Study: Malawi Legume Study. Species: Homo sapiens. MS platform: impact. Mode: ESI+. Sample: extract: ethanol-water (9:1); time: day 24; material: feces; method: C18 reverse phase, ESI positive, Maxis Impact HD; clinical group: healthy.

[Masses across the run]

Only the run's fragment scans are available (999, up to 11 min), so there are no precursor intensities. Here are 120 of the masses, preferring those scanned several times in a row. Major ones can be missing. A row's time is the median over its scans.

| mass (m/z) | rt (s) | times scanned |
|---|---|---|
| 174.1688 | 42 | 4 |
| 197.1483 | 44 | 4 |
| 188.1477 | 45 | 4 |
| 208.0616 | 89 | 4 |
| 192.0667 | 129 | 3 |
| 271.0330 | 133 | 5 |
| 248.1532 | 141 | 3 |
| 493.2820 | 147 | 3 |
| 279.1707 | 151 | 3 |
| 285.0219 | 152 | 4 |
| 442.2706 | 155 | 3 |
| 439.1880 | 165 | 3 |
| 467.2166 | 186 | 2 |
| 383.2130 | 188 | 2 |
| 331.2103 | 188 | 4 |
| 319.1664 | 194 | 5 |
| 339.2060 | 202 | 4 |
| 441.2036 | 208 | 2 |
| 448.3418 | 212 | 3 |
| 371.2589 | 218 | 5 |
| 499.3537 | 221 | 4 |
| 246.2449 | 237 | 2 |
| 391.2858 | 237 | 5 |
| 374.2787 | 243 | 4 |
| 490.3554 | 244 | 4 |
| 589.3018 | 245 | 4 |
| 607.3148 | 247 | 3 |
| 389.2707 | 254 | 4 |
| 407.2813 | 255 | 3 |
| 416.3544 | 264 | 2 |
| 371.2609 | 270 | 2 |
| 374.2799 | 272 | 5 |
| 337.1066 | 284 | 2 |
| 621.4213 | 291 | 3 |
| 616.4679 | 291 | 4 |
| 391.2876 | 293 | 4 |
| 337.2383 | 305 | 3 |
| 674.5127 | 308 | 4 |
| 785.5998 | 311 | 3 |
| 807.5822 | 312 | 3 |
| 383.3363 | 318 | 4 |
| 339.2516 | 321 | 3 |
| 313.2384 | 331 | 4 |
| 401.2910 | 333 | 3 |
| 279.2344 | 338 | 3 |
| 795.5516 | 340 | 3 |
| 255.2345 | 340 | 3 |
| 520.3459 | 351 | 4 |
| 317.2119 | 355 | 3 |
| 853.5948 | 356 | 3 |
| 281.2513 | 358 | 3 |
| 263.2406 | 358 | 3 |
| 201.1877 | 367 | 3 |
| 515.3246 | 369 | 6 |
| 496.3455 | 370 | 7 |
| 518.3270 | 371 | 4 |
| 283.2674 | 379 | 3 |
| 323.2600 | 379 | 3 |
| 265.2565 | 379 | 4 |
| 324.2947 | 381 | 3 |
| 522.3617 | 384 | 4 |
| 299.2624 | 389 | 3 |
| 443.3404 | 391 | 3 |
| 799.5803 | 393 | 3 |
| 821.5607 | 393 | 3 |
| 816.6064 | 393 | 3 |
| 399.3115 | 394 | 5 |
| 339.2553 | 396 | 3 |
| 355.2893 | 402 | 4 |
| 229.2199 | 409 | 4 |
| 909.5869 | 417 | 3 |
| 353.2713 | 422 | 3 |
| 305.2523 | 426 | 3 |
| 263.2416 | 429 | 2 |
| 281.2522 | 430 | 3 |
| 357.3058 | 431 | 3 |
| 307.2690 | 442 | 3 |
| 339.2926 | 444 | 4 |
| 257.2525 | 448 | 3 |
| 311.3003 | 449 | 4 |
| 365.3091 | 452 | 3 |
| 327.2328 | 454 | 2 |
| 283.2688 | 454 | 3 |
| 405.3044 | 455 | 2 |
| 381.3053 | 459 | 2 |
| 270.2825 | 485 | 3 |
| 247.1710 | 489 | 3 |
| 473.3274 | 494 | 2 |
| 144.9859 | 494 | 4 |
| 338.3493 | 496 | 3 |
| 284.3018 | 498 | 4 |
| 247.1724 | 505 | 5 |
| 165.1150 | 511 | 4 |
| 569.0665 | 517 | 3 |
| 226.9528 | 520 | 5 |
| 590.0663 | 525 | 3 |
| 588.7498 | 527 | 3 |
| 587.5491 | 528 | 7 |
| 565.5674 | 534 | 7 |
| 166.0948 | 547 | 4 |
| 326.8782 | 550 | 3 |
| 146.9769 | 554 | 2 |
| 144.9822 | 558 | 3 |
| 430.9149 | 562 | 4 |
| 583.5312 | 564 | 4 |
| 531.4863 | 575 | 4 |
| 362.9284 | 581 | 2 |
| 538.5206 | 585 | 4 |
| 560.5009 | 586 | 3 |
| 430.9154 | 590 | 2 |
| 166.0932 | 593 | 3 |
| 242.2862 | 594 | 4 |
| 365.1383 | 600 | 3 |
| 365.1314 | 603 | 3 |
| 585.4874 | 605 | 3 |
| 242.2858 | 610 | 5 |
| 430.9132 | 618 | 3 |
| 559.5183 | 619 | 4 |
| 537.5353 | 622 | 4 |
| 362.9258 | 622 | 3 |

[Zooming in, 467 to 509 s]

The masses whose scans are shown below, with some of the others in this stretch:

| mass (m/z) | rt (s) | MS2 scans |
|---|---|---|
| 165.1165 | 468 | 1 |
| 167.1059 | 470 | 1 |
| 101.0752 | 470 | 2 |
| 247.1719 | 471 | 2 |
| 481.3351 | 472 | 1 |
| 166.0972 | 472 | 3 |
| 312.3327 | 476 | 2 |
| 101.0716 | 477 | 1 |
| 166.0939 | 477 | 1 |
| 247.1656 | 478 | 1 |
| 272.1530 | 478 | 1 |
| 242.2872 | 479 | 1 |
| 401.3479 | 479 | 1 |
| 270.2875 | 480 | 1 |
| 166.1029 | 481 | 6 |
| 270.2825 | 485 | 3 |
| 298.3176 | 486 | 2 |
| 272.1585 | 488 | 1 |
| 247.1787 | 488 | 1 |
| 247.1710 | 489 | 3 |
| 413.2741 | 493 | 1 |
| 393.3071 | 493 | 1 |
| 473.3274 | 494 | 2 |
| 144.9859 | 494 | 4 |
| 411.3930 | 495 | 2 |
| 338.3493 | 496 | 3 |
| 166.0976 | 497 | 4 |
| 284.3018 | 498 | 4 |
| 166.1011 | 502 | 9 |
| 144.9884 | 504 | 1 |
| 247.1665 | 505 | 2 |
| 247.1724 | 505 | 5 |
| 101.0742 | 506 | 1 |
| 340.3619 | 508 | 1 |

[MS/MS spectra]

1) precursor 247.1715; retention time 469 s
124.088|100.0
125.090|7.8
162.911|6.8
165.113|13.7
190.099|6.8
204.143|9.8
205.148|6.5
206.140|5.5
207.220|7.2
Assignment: Best ion formula, uncertain: C16H23O2+. A better scan would help confirm this.

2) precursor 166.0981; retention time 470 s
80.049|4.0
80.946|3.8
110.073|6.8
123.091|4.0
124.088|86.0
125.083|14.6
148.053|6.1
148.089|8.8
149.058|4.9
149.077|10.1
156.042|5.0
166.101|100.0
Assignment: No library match. Formula candidates: C8H12N3O+, score 0.74. The first would be C8H11N3O as [M+H]+. If C8H12N3O+: fragment formulas: 123.091 C7H11N2+, 80.049 C5H6N+. Mass differences fit C2H2O to 124.088.

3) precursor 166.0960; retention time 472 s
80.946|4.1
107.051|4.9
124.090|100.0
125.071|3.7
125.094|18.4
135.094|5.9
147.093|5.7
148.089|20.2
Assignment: Best ion formula, uncertain: C10H13O2+. What was isolated is the M+1 isotope of that ion.

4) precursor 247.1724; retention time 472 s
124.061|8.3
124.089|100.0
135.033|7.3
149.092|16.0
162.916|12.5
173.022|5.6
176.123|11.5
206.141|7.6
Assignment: The ion at 124.089 would be the monomer if this is a proton-bound dimer. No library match. Formula candidates: C13H27O2S+, score 0.11.

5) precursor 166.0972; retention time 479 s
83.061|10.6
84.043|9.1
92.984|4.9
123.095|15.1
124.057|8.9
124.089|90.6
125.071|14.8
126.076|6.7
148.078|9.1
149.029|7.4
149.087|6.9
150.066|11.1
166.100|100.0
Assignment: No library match. Formula candidates: C8H12N3O+, score 0.43. Low-mass fragments fit 83.061 C4H7N2+.

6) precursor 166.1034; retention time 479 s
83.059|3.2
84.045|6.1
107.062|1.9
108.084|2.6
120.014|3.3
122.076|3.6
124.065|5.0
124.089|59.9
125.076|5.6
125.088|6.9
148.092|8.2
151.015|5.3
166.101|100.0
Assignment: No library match. Formula: undetermined. Mass differences fit H2O to 148.092.

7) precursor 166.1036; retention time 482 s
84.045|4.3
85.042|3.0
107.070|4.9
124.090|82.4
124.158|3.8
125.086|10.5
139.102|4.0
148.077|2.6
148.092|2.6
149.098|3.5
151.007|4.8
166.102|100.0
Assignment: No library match. Formula: undetermined.

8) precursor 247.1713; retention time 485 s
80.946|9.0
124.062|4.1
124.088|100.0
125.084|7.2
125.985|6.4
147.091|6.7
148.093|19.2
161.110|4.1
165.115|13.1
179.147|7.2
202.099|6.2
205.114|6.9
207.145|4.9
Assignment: Best ion formula, uncertain: C16H23O2+. A better scan would help confirm this.

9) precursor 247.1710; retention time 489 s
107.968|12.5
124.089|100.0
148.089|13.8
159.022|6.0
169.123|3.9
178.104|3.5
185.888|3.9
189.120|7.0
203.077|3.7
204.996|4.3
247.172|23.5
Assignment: Best ion formula, uncertain: C16H23O2+. A better scan would help confirm this.

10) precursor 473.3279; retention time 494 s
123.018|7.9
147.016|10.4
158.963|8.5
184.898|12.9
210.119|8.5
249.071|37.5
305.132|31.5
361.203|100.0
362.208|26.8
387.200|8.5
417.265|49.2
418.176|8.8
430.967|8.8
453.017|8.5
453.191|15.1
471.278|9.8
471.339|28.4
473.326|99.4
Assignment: Best ion formula, uncertain: C29H45O5+.

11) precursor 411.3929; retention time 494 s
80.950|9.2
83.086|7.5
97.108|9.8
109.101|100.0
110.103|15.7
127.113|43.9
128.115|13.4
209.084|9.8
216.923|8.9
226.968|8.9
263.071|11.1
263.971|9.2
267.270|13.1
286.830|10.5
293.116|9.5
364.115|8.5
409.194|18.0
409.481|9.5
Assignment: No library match. Formula candidates: C25H51N2O2+, score 0.46. Low-mass fragments fit 127.113 C8H15O+, 109.101 C8H13+, 83.086 C6H11+.

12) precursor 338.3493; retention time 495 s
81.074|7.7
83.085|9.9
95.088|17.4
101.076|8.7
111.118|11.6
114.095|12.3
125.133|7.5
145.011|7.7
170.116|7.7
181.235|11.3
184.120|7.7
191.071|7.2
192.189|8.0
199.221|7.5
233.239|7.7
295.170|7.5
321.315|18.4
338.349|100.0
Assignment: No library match. Formula: undetermined. Low-mass fragments fit 125.133 C9H17+, 83.085 C6H11+.

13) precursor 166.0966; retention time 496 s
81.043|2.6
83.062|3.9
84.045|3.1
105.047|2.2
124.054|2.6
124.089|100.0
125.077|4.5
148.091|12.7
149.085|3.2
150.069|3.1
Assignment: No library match. Formula candidates: C8H12N3O+, score 0.15.

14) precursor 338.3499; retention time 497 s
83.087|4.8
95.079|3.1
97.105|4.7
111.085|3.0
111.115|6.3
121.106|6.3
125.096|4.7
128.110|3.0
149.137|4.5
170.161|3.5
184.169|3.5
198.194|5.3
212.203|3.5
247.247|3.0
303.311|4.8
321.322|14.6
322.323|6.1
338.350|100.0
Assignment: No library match. Formula: undetermined. Mass differences fit NH3 to 321.322, H2O + NH3 to 303.311. Low-mass fragments fit 83.087 C6H11+.

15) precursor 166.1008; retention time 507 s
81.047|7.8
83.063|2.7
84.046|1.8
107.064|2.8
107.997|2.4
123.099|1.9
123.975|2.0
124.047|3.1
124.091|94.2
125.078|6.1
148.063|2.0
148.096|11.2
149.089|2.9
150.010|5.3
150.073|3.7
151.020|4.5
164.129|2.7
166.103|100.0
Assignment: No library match. Formula: undetermined. Mass differences fit C2H2O to 124.091.

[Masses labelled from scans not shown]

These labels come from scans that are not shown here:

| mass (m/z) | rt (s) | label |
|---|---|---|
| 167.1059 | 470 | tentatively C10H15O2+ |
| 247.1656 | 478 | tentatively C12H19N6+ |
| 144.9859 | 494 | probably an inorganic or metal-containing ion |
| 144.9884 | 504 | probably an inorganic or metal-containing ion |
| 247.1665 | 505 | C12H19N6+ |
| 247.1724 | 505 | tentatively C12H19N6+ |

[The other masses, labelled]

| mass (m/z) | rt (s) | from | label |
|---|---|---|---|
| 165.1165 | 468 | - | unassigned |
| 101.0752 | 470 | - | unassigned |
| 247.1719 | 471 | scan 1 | tentatively C16H23O2+ |
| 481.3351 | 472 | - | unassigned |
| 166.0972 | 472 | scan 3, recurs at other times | perhaps an isotope peak of C10H13O2+ (perhaps background, or a peak's tail) |
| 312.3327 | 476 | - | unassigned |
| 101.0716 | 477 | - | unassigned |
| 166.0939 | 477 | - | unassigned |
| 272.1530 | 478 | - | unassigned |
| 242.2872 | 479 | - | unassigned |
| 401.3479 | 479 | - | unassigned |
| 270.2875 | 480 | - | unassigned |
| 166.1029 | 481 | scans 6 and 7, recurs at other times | unassigned (perhaps background, or a peak's tail) |
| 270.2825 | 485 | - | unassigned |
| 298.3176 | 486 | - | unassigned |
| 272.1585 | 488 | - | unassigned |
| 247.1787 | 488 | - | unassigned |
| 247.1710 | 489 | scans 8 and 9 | tentatively C16H23O2+ |
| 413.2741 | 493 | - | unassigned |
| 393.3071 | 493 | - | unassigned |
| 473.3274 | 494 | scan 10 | tentatively C29H45O5+ |
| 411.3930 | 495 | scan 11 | unassigned |
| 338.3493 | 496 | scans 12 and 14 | unassigned |
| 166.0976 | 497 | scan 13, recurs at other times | unassigned (perhaps background, or a peak's tail) |
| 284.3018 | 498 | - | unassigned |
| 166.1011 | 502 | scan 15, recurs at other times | unassigned (perhaps background, or a peak's tail) |
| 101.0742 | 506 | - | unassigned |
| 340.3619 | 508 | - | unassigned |